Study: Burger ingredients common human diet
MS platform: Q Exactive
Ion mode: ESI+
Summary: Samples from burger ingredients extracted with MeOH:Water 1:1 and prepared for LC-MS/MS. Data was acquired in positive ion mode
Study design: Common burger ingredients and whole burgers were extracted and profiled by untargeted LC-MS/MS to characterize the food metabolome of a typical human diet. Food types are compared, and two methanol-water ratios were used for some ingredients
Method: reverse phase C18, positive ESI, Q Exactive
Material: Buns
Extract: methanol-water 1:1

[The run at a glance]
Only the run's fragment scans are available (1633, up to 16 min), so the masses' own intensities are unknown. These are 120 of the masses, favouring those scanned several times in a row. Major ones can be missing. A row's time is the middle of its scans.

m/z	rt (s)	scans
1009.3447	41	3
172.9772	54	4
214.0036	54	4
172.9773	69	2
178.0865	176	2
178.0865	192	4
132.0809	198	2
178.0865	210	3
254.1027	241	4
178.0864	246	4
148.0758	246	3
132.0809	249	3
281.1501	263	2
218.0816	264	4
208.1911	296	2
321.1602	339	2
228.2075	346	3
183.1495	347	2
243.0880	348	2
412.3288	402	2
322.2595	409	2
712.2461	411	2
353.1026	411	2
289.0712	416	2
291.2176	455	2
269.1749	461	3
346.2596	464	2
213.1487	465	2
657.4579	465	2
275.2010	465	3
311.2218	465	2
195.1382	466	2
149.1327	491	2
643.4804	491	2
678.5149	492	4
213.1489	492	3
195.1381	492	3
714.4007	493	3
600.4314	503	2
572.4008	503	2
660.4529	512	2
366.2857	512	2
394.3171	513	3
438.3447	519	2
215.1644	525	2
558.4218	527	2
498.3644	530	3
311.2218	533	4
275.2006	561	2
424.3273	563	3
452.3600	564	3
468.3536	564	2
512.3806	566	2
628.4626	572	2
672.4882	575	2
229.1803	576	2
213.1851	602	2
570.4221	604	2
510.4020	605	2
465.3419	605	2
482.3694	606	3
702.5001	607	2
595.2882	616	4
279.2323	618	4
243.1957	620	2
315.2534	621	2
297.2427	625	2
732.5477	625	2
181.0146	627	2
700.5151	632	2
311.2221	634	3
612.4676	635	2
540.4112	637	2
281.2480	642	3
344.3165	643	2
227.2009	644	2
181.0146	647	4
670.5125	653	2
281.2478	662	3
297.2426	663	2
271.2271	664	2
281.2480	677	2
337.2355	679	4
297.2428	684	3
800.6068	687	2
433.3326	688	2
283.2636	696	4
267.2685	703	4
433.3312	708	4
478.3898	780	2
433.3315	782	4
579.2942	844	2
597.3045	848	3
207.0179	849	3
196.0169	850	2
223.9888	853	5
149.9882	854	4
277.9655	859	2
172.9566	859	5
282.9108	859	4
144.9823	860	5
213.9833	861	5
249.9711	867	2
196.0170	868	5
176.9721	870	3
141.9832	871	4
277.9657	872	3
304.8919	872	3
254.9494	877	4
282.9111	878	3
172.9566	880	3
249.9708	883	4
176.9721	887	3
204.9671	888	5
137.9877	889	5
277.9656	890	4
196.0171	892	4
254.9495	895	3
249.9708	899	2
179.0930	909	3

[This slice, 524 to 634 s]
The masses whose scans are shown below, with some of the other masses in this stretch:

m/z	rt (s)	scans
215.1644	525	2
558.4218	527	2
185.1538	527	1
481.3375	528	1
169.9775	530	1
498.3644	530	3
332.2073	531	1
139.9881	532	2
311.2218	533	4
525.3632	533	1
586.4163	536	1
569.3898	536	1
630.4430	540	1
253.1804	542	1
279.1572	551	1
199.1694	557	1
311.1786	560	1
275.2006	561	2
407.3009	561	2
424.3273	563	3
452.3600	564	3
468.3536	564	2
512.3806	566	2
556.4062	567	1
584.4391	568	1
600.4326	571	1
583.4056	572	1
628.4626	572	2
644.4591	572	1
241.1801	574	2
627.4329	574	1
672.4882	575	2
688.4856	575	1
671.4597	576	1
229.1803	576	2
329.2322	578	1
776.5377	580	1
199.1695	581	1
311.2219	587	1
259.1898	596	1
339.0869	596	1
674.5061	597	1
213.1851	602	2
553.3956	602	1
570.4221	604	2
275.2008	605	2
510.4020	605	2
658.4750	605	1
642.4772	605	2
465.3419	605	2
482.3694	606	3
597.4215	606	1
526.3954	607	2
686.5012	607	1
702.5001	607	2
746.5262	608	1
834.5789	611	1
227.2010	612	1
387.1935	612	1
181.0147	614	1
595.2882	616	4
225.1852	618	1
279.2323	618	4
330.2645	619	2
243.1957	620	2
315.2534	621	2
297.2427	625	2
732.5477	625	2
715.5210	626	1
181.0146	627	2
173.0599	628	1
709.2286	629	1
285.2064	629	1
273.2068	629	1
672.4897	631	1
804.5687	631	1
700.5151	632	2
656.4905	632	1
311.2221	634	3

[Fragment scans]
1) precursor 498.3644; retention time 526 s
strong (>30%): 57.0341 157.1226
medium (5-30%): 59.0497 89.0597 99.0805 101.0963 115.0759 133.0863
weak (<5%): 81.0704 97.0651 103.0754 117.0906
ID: Likely formula C24H48O9 ([M+NH4]+, ion C24H52NO9+).
Peak formulas, by exact mass:
  57.0341 C3H5O+
  59.0497 C3H7O+
  81.0704 C6H9+
  89.0597 C4H9O2+
  97.0651 C6H9O+
  99.0805 C6H11O+
  101.0963 C6H13O+
  103.0754 C5H11O2+
  115.0759 C6H11O2+
  117.0906 C6H13O2+
  133.0863 C6H13O3+
  157.1226 C9H17O2+
Possible structures for C24H48O9 [M+NH4]+ (probability):
  0.17 C=CCOCC(C)OCC(C)OCC(C)OCC(C)OCC(C)OCCOCCOCCO (in silico)
  0.83 not listed

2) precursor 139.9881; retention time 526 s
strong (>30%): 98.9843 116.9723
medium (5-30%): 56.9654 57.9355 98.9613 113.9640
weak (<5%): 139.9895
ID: Likely inorganic or metal-containing ion.

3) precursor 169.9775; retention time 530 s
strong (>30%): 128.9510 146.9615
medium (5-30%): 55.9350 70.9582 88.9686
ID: Likely inorganic or metal-containing ion.

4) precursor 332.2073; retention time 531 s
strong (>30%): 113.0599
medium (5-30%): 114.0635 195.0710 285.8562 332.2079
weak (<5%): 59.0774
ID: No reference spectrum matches. Ranked ion formulas (unconfirmed): C16H30NO6+, score 0.19. Small ions: 113.0599 C6H9O2+.

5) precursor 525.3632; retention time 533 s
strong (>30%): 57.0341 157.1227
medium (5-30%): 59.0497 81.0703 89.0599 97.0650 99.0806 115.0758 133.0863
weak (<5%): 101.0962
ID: Ion formula probably C26H53O10+. This ion alone may not settle the call.
Peak formulas, by exact mass:
  57.0341 C3H5O+
  59.0497 C3H7O+
  81.0703 C6H9+
  89.0599 C4H9O2+
  97.0650 C6H9O+
  99.0806 C6H11O+
  101.0962 C6H13O+
  115.0758 C6H11O2+
  133.0863 C6H13O3+
  157.1227 C9H17O2+

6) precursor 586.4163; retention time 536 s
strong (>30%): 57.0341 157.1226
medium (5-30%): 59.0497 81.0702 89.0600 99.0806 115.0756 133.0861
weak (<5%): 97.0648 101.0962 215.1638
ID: Likely formula C28H56O11 ([M+NH4]+, ion C28H60NO11+). Class: Organooxygen compounds.
Peak formulas, by exact mass:
  57.0341 C3H5O+
  59.0497 C3H7O+
  81.0702 C6H9+
  89.0600 C4H9O2+
  97.0648 C6H9O+
  99.0806 C6H11O+
  101.0962 C6H13O+
  115.0756 C6H11O2+
  133.0861 C6H13O3+
  157.1226 C9H17O2+
  215.1638 C12H23O3+
Possible structures for C28H56O11 [M+NH4]+ (probability):
  0.16 C=CCOCC(C)OCC(C)OCC(C)OCC(C)OCC(C)OCCOCCOCCOCCOCCO (in silico)
  0.84 not listed

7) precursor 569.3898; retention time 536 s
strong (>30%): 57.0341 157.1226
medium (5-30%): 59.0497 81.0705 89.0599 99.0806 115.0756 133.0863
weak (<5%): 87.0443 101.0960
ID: Comes out with scan 6, and the two masses fit one molecule, C28H56O11, as [M+NH4]+ there and [M+H]+ here. The ion is then C28H57O11+.
Peak formulas, by exact mass:
  57.0341 C3H5O+
  59.0497 C3H7O+
  81.0705 C6H9+
  87.0443 C4H7O2+
  89.0599 C4H9O2+
  99.0806 C6H11O+
  101.0960 C6H13O+
  115.0756 C6H11O2+
  133.0863 C6H13O3+
  157.1226 C9H17O2+

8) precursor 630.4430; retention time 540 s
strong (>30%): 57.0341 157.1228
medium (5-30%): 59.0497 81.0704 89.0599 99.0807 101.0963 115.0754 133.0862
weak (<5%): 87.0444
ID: Likely formula C30H60O12 ([M+NH4]+, ion C30H64NO12+). Class: Organooxygen compounds.
Peak formulas, by exact mass:
  57.0341 C3H5O+
  59.0497 C3H7O+
  81.0704 C6H9+
  87.0444 C4H7O2+
  89.0599 C4H9O2+
  99.0807 C6H11O+
  101.0963 C6H13O+
  115.0754 C6H11O2+
  133.0862 C6H13O3+
  157.1228 C9H17O2+
Possible structures for C30H60O12 [M+NH4]+ (probability):
  0.17 C=CCOCC(C)OCC(C)OCC(C)OCC(C)OCC(C)OCCOCCOCCOCCOCCOCCO (in silico)
  0.83 not listed

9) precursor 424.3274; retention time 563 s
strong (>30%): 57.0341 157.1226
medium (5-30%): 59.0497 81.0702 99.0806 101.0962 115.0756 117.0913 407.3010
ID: Likely formula C21H42O7 ([M+NH4]+, ion C21H46NO7+). Class: Organooxygen compounds.
Peak formulas, by exact mass:
  57.0341 C3H5O+
  59.0497 C3H7O+
  81.0702 C6H9+
  99.0806 C6H11O+
  101.0962 C6H13O+
  115.0756 C6H11O2+
  117.0913 C6H13O2+
  157.1226 C9H17O2+
  407.3010 C21H43O7+
Possible structures for C21H42O7 [M+NH4]+ (probability):
  0.52 C=CCOCC(C)OCC(C)OCC(C)OCC(C)OCC(C)OCC(C)O
  0.03 C=CCOC(C)COC(C)COC(C)COC(C)COC(C)COC(C)CO (in silico)
  0.45 not listed

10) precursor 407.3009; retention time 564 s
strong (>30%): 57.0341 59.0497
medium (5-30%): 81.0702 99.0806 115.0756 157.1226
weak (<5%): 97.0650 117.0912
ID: Appears at about the same time as scan 9, and together they fit one molecule, C21H42O7, as [M+NH4]+ there and [M+H]+ here. [M+H]+ of C21H42O7; best candidate, uncertain: C=CCOCC(C)OCC(C)OCC(C)OCC(C)OCC(C)OCC(C)O. Class: Organooxygen compounds.
Peak formulas, by exact mass:
  57.0341 C3H5O+
  59.0497 C3H7O+
  81.0702 C6H9+
  97.0650 C6H9O+
  99.0806 C6H11O+
  115.0756 C6H11O2+
  117.0912 C6H13O2+
  157.1226 C9H17O2+
Possible structures for C21H42O7 [M+H]+ (probability):
  0.55 C=CCOCC(C)OCC(C)OCC(C)OCC(C)OCC(C)OCC(C)O
  0.45 not listed

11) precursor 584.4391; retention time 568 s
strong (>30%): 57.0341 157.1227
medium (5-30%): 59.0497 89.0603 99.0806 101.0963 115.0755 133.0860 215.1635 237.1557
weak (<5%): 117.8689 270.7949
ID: Likely formula C29H58O10 ([M+NH4]+, ion C29H62NO10+). Class: Organooxygen compounds.
Peak formulas, by exact mass:
  57.0341 C3H5O+
  59.0497 C3H7O+
  89.0603 C4H9O2+
  99.0806 C6H11O+
  101.0963 C6H13O+
  115.0755 C6H11O2+
  133.0860 C6H13O3+
  157.1227 C9H17O2+
  215.1635 C12H23O3+
Possible structures for C29H58O10 [M+NH4]+ (probability):
  0.14 C=COC(C)COC(C)COC(C)COC(C)COC(C)COC(C)COC(C)COC(C)COC(C)CO
  0.03 C=COCC(C)OCC(C)OCC(C)OCC(C)OCC(C)OCC(C)OCC(C)OCC(C)OCC(C)O (in silico)
  0.83 not listed

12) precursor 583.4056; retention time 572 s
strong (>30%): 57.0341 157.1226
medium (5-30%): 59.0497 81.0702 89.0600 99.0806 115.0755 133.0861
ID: The ion is C29H59O11+. This ion alone may not settle the call.
Peak formulas, by exact mass:
  57.0341 C3H5O+
  59.0497 C3H7O+
  81.0702 C6H9+
  89.0600 C4H9O2+
  99.0806 C6H11O+
  115.0755 C6H11O2+
  133.0861 C6H13O3+
  157.1226 C9H17O2+

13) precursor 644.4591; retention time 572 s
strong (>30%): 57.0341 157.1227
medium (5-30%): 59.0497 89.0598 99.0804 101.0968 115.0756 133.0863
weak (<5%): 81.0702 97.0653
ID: Likely formula C31H62O12 ([M+NH4]+, ion C31H66NO12+). Class: Organooxygen compounds.
Peak formulas, by exact mass:
  57.0341 C3H5O+
  59.0497 C3H7O+
  81.0702 C6H9+
  89.0598 C4H9O2+
  97.0653 C6H9O+
  99.0804 C6H11O+
  101.0968 C6H13O+
  115.0756 C6H11O2+
  133.0863 C6H13O3+
  157.1227 C9H17O2+
Possible structures for C31H62O12 [M+NH4]+ (probability):
  0.10 C=CCOCC(C)OCC(C)OCC(C)OCC(C)OCC(C)OCC(C)OCCOCCOCCOCCOCCO (in silico)
  0.90 not listed

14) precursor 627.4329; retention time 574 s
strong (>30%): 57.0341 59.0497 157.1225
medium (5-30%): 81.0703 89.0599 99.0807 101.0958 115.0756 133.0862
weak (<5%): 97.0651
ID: Elutes with scan 13, and the two masses fit one molecule, C31H62O12, as [M+NH4]+ there and [M+H]+ here. So this ion is probably C31H63O12+.
Peak formulas, by exact mass:
  57.0341 C3H5O+
  59.0497 C3H7O+
  81.0703 C6H9+
  89.0599 C4H9O2+
  97.0651 C6H9O+
  99.0807 C6H11O+
  101.0958 C6H13O+
  115.0756 C6H11O2+
  133.0862 C6H13O3+
  157.1225 C9H17O2+

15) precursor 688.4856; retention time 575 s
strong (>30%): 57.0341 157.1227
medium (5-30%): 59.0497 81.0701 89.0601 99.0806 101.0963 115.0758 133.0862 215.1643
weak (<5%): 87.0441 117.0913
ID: Likely formula C33H66O13 ([M+NH4]+, ion C33H70NO13+). Class: Organooxygen compounds.
Peak formulas, by exact mass:
  57.0341 C3H5O+
  59.0497 C3H7O+
  81.0701 C6H9+
  87.0441 C4H7O2+
  89.0601 C4H9O2+
  99.0806 C6H11O+
  101.0963 C6H13O+
  115.0758 C6H11O2+
  117.0913 C6H13O2+
  133.0862 C6H13O3+
  157.1227 C9H17O2+
  215.1643 C12H23O3+

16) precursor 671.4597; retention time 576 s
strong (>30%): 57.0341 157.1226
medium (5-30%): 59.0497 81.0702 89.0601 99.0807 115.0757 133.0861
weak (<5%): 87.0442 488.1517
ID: Comes out with scan 15, and together they fit one molecule, C33H66O13, as [M+NH4]+ there and [M+H]+ here. The ion is then C33H67O13+.
Peak formulas, by exact mass:
  57.0341 C3H5O+
  59.0497 C3H7O+
  81.0702 C6H9+
  87.0442 C4H7O2+
  89.0601 C4H9O2+
  99.0807 C6H11O+
  115.0757 C6H11O2+
  133.0861 C6H13O3+
  157.1226 C9H17O2+

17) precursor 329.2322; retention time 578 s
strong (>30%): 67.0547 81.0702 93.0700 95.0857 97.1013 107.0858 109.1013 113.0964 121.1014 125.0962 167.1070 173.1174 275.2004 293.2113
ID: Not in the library, but it fragments like FA 18:2;O offset by +31.9898 = +O2. Ion C18H33O5+, neutral C18H32O5. Likely change: two more oxygens. Treat the relationship as a lead only.
Peak formulas, by exact mass:
  67.0547 C5H7+
  81.0702 C6H9+
  93.0700 C7H9+
  95.0857 C7H11+
  97.1013 C7H13+
  107.0858 C8H11+
  109.1013 C8H13+
  121.1014 C9H13+
  125.0962 C8H13O+
  167.1070 C10H15O2+
  275.2004 C18H27O2+
  293.2113 C18H29O3+

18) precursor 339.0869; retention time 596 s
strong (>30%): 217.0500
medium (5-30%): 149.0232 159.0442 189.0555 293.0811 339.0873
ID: The ion is C19H15O6+.
Peak formulas, by exact mass:
  149.0232 C8H5O3+
  159.0442 C10H7O2+
  189.0555 C11H9O3+
  217.0500 C12H9O4+
  293.0811 C18H13O4+
  339.0873 precursor
Possible structures for C19H14O6 [M+H]+ (probability):
  0.12 O=C1OCC(c2ccc3c(c2)OCO3)C1=Cc1ccc2c(c1)OCO2
  0.06 O=C(C1=CC(c2ccc3c(c2)OCO3)OC1)c1ccc2c(c1)OCO2
  0.03 O=C1OCC(Cc2ccc3c(c2)OCO3)=C1c1ccc2c(c1)OCO2 (in silico)
  0.79 not listed

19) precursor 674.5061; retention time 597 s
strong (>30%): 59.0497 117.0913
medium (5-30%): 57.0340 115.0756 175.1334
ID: PPG (11), CC(O)COC(C)COC(C)COC(C)COC(C)COC(C)COC(C)COC(C)COC(C)COC(C)COC(C)CO; C33H68O12, [M+NH4]+. No standard was run. Class: Organooxygen compounds.
Peak formulas, by exact mass:
  57.0340 C3H5O+
  59.0497 C3H7O+
  115.0756 C6H11O2+
  117.0913 C6H13O2+
  175.1334 C9H19O3+
Possible structures for C33H68O12 [M+NH4]+ (probability):
  0.94 PPG (11), CC(O)COC(C)COC(C)COC(C)COC(C)COC(C)COC(C)COC(C)COC(C)COC(C)COC(C)CO
  0.06 not listed

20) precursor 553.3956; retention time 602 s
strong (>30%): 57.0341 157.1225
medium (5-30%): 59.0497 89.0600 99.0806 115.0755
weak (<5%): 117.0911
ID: The ion is C28H57O10+. This ion alone may not settle the call.
Peak formulas, by exact mass:
  57.0341 C3H5O+
  59.0497 C3H7O+
  89.0600 C4H9O2+
  99.0806 C6H11O+
  115.0755 C6H11O2+
  117.0911 C6H13O2+
  157.1225 C9H17O2+

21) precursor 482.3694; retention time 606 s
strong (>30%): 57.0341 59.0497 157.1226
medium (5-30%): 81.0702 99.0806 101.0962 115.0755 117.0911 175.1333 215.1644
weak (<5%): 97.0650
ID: Likely formula C24H48O8 ([M+NH4]+, ion C24H52NO8+). Class: Organooxygen compounds.
Peak formulas, by exact mass:
  57.0341 C3H5O+
  59.0497 C3H7O+
  81.0702 C6H9+
  97.0650 C6H9O+
  99.0806 C6H11O+
  101.0962 C6H13O+
  115.0755 C6H11O2+
  117.0911 C6H13O2+
  157.1226 C9H17O2+
  175.1333 C9H19O3+
  215.1644 C12H23O3+
Possible structures for C24H48O8 [M+NH4]+ (probability):
  0.22 C=CCOCC(C)OCC(C)OCC(C)OCC(C)OCC(C)OCC(C)OCC(C)O (in silico)
  0.78 not listed

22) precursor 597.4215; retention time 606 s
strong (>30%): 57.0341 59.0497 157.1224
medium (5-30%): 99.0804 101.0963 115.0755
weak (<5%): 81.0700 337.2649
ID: The ion is C30H61O11+.
Peak formulas, by exact mass:
  57.0341 C3H5O+
  59.0497 C3H7O+
  81.0700 C6H9+
  99.0804 C6H11O+
  101.0963 C6H13O+
  115.0755 C6H11O2+
  157.1224 C9H17O2+
Possible structures (probability):
  0.05 CC(O)COC(C)COC(C)COC(C)COC(C)COC(C)COC(C)COC(C)COC(C)COCC1CO1 as [M+H]+ (in silico)
  0.03 CC(O)COC(C)COC(C)COCC(COCC(C)OCC(C)OCC(C)O)OCC(C)OCC(C)OCC(C)O as [M+H-H2O]+
  0.03 C=CCOCC(C)OCC(C)OCC(C)OCC(C)OCC(C)OCC(C)OCC(C)OCCOCCOCCO as [M+H]+ (in silico)
  0.89 not listed

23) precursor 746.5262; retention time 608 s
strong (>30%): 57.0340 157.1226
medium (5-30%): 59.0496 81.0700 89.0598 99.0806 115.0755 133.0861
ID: Likely formula C36H72O14 ([M+NH4]+, ion C36H76NO14+).
Peak formulas, by exact mass:
  57.0340 C3H5O+
  59.0496 C3H7O+
  81.0700 C6H9+
  89.0598 C4H9O2+
  99.0806 C6H11O+
  115.0755 C6H11O2+
  133.0861 C6H13O3+
  157.1226 C9H17O2+
Possible structures for C36H72O14 [M+NH4]+ (probability):
  0.13 C=CCOCC(C)OCC(C)OCC(C)OCC(C)OCC(C)OCC(C)OCC(C)OCCOCCOCCOCCOCCOCCO (in silico)
  0.03 C=CCOC(C)COC(C)COC(C)COC(C)COC(C)COC(C)COC(C)COC(C)COC(C)COCC(O)COCC(O)CO (in silico)
  0.84 not listed

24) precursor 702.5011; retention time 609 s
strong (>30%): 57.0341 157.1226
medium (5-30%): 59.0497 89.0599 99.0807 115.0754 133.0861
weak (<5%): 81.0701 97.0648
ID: Likely formula C34H68O13 ([M+NH4]+, ion C34H72NO13+).
Peak formulas, by exact mass:
  57.0341 C3H5O+
  59.0497 C3H7O+
  81.0701 C6H9+
  89.0599 C4H9O2+
  97.0648 C6H9O+
  99.0807 C6H11O+
  115.0754 C6H11O2+
  133.0861 C6H13O3+
  157.1226 C9H17O2+

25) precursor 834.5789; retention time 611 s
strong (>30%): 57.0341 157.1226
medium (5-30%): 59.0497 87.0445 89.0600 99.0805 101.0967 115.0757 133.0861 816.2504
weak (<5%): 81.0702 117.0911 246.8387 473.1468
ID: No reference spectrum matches. No formula scored well. Small ions: 157.1226 C9H17O2+, 133.0861 C6H13O3+, 115.0757 C6H11O2+, 101.0967 C6H13O+, 99.0805 C6H11O+, 89.0600 C4H9O2+, 87.0445 C4H7O2+, 59.0497 C3H7O+, 57.0341 C3H5O+.

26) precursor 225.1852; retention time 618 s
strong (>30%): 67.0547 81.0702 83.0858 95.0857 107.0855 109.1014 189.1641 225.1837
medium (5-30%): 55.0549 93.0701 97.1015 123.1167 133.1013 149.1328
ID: The ion is C14H25O2+.
Peak formulas, by exact mass:
  55.0549 C4H7+
  67.0547 C5H7+
  81.0702 C6H9+
  83.0858 C6H11+
  93.0701 C7H9+
  95.0857 C7H11+
  97.1015 C7H13+
  107.0855 C8H11+
  109.1014 C8H13+
  123.1167 C9H15+
  149.1328 C11H17+
  189.1641 C14H21+
  225.1837 precursor

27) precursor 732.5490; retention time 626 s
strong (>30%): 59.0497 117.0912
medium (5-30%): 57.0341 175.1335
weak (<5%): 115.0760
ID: PPG (12), CC(O)COC(C)COC(C)COC(C)COC(C)COC(C)COC(C)COC(C)COC(C)COC(C)COC(C)COC(C)CO; C36H74O13, [M+NH4]+. No standard was run. Class: Organooxygen compounds.
Peak formulas, by exact mass:
  57.0341 C3H5O+
  59.0497 C3H7O+
  115.0760 C6H11O2+
  117.0912 C6H13O2+
  175.1335 C9H19O3+
Possible structures for C36H74O13 [M+NH4]+ (probability):
  0.95 PPG (12), CC(O)COC(C)COC(C)COC(C)COC(C)COC(C)COC(C)COC(C)COC(C)COC(C)COC(C)COC(C)CO
  0.05 not listed

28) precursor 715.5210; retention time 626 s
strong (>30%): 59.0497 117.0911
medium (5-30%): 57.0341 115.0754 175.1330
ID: Comes out with scan 27, and the two masses fit one molecule, C36H74O13, as [M+NH4]+ there and [M+H]+ here. PPG (12), CC(O)COC(C)COC(C)COC(C)COC(C)COC(C)COC(C)COC(C)COC(C)COC(C)COC(C)COC(C)CO; C36H74O13, [M+H]+. No standard was run. Class: Organooxygen compounds.
Peak formulas, by exact mass:
  57.0341 C3H5O+
  59.0497 C3H7O+
  115.0754 C6H11O2+
  117.0911 C6H13O2+
  175.1330 C9H19O3+
Possible structures for C36H74O13 [M+H]+ (probability):
  0.96 PPG (12), CC(O)COC(C)COC(C)COC(C)COC(C)COC(C)COC(C)COC(C)COC(C)COC(C)COC(C)COC(C)CO
  0.04 not listed

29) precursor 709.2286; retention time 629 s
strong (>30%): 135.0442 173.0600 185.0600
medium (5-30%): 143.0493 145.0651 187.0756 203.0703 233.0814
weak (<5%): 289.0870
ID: The ion is C40H37O12+.
Peak formulas, by exact mass:
  135.0442 C8H7O2+
  143.0493 C10H7O+
  145.0651 C10H9O+
  173.0600 C11H9O2+
  185.0600 C12H9O2+
  187.0756 C12H11O2+
  203.0703 C12H11O3+
  233.0814 C13H13O4+
  289.0870 C19H13O3+

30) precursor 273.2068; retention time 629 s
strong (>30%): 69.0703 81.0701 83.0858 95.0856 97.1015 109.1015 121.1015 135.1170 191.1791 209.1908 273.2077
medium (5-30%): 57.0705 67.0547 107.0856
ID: Likely formula C15H28O4 ([M+H]+, ion C15H29O4+). Class: Fatty Acyls.
Peak formulas, by exact mass:
  57.0705 C4H9+
  67.0547 C5H7+
  69.0703 C5H9+
  81.0701 C6H9+
  83.0858 C6H11+
  95.0856 C7H11+
  97.1015 C7H13+
  107.0856 C8H11+
  109.1015 C8H13+
  121.1015 C9H13+
  135.1170 C10H15+
  191.1791 C14H23+
  209.1908 C14H25O+
  273.2077 precursor
Possible structures for C15H28O4 [M+H]+ (probability):
  0.46 Pentadecanedioic acid, O=C(O)CCCCCCCCCCCCCC(=O)O
  0.54 not listed

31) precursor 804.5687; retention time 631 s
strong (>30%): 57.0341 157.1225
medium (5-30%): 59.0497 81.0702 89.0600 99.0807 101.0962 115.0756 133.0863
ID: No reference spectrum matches. No formula scored well. Small ions: 157.1225 C9H17O2+, 133.0863 C6H13O3+, 115.0756 C6H11O2+, 101.0962 C6H13O+, 99.0807 C6H11O+, 89.0600 C4H9O2+, 81.0702 C6H9+, 59.0497 C3H7O+, 57.0341 C3H5O+.

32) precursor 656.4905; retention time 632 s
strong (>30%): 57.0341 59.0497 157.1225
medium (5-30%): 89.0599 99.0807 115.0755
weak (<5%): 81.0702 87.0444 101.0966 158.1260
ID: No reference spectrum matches. Ranked ion formulas (unconfirmed): C40H66NO6+, score 0.50. Small ions: 157.1225 C9H17O2+, 115.0755 C6H11O2+, 99.0807 C6H11O+, 89.0599 C4H9O2+, 59.0497 C3H7O+, 57.0341 C3H5O+.

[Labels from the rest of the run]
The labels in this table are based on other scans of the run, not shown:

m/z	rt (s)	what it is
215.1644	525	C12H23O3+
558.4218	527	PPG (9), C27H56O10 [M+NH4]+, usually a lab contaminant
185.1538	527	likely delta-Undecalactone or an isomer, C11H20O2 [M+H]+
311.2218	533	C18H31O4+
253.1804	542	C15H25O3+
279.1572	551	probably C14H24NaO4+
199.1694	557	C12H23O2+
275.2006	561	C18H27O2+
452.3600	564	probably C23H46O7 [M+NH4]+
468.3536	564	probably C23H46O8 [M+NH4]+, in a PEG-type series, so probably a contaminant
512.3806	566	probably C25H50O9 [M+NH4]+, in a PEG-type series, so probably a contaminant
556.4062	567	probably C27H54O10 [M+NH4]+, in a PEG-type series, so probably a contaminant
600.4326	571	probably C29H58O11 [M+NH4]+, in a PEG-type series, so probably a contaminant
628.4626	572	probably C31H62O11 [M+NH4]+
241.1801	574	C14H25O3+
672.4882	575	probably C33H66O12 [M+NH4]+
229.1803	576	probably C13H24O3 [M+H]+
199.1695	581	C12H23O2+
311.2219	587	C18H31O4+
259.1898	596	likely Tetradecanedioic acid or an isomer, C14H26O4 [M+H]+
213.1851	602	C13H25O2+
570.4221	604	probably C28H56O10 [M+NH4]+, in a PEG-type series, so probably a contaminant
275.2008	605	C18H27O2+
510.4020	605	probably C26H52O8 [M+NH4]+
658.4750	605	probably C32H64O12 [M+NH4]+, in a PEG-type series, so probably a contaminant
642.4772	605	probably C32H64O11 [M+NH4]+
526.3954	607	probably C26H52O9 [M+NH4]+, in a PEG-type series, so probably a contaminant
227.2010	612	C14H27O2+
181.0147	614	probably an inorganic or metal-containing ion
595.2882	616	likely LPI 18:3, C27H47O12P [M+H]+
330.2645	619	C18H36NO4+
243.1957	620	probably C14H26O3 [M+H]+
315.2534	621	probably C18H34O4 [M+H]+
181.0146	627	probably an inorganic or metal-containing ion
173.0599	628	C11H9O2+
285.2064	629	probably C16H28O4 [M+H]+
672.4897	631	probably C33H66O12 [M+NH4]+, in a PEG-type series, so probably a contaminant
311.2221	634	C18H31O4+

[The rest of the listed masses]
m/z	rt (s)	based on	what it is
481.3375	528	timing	probably [M+H]+ of the molecule that gives 498.3644 (C24H48O9), in a PEG-type series, so probably a contaminant
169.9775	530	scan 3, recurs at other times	probably an inorganic or metal-containing ion (perhaps background, or a peak's tail)
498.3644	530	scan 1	probably C24H48O9 [M+NH4]+, in a PEG-type series, so probably a contaminant
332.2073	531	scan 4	unknown
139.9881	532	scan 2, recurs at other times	probably an inorganic or metal-containing ion (perhaps background, or a peak's tail)
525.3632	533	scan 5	tentatively C26H53O10+, in a PEG-type series, so probably a contaminant
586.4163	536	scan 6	probably C28H56O11 [M+NH4]+, in a PEG-type series, so probably a contaminant
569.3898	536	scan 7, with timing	probably [M+H]+ of the molecule that gives 586.4163 (C28H56O11), in a PEG-type series, so probably a contaminant
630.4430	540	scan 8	probably C30H60O12 [M+NH4]+, in a PEG-type series, so probably a contaminant
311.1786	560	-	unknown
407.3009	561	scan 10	tentatively C=CCOCC(C)OCC(C)OCC(C)OCC(C)OCC(C)OCC(C)O, C21H42O7 [M+H]+, usually a lab contaminant
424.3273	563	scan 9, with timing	probably [M+NH4]+ of the molecule that gives 407.3009 (tentatively C=CCOCC(C)OCC(C)OCC(C)OCC(C)OCC(C)OCC(C)O), usually a lab contaminant
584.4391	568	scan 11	probably C29H58O10 [M+NH4]+
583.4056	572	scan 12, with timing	probably [M+H]+ of the molecule that gives 600.4326 (C29H58O11), in a PEG-type series, so probably a contaminant
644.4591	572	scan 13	probably C31H62O12 [M+NH4]+, in a PEG-type series, so probably a contaminant
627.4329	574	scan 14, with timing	probably [M+H]+ of the molecule that gives 644.4591 (C31H62O12), in a PEG-type series, so probably a contaminant
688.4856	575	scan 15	probably C33H66O13 [M+NH4]+, in a PEG-type series, so probably a contaminant
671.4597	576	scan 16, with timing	probably [M+H]+ of the molecule that gives 688.4856 (C33H66O13), in a PEG-type series, so probably a contaminant
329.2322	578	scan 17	C18H33O5+
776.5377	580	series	likely an ethoxylated polymer, in a series with steps of C2H4O
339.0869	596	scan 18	C19H15O6+
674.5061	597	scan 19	PPG (11), C33H68O12 [M+NH4]+, usually a lab contaminant
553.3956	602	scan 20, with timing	probably [M+H]+ of the molecule that gives 570.4221 (C28H56O10), in a PEG-type series, so probably a contaminant
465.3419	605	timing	probably [M+H]+ of the molecule that gives 482.3694 (C24H48O8), in a PEG-type series, so probably a contaminant
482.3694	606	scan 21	probably C24H48O8 [M+NH4]+, in a PEG-type series, so probably a contaminant
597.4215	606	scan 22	C30H61O11+
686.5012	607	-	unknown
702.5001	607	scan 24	probably C34H68O13 [M+NH4]+, in a PEG-type series, so probably a contaminant
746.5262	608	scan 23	probably C36H72O14 [M+NH4]+, in a PEG-type series, so probably a contaminant
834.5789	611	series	likely an ethoxylated polymer, in a series with steps of C2H4O
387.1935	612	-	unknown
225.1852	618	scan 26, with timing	probably [M+H-H2O]+ of the molecule that gives 243.1957 (C14H26O3)
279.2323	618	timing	probably [M+H-2H2O]+ of the molecule that gives 315.2534 (C18H34O4)
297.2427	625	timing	probably [M+H-H2O]+ of the molecule that gives 315.2534 (C18H34O4)
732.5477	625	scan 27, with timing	probably [M+NH4]+ of the molecule that gives 715.5210 (PPG (12)), usually a lab contaminant
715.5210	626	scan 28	PPG (12), C36H74O13 [M+H]+, usually a lab contaminant
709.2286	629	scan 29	C40H37O12+
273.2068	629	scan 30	probably C15H28O4 [M+H]+
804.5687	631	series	likely an ethoxylated polymer, in a series with steps of C2H4O
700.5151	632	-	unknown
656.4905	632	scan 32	unknown

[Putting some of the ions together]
- At 530 s, 2 masses probably come from one molecule, C24H48O9, in a PEG-type series, so probably a contaminant: 498.3644 [M+NH4]+ and 481.3375 [M+H]+.
- At 536 s, 2 masses probably come from one molecule, C28H56O11, in a PEG-type series, so probably a contaminant: 586.4163 [M+NH4]+ and 569.3898 [M+H]+.
- At 561 s, 2 masses probably come from one molecule, tentatively C=CCOCC(C)OCC(C)OCC(C)OCC(C)OCC(C)OCC(C)O (C21H42O7), usually a lab contaminant: 407.3009 [M+H]+ and 424.3273 [M+NH4]+.
- At 571 s, 2 masses probably come from one molecule, C29H58O11, in a PEG-type series, so probably a contaminant: 600.4326 [M+NH4]+ and 583.4056 [M+H]+.
- At 572 s, 2 masses probably come from one molecule, C31H62O12, in a PEG-type series, so probably a contaminant: 644.4591 [M+NH4]+ and 627.4329 [M+H]+.
- At 575 s, 2 masses probably come from one molecule, C33H66O13, in a PEG-type series, so probably a contaminant: 688.4856 [M+NH4]+ and 671.4597 [M+H]+.
- At 604 s, 2 masses probably come from one molecule, C28H56O10, in a PEG-type series, so probably a contaminant: 570.4221 [M+NH4]+ and 553.3956 [M+H]+.
- At 606 s, 2 masses probably come from one molecule, C24H48O8, in a PEG-type series, so probably a contaminant: 482.3694 [M+NH4]+ and 465.3419 [M+H]+.
- At 620 s, 2 masses probably come from one molecule, C14H26O3: 243.1957 [M+H]+ and 225.1852 [M+H-H2O]+.
- At 621 s, 3 masses probably come from one molecule, C18H34O4: 315.2534 [M+H]+, 297.2427 [M+H-H2O]+ and 279.2323 [M+H-2H2O]+.
- At 626 s, 2 masses probably come from one molecule, PPG (12) (C36H74O13), usually a lab contaminant: 715.5210 [M+H]+ and 732.5477 [M+NH4]+.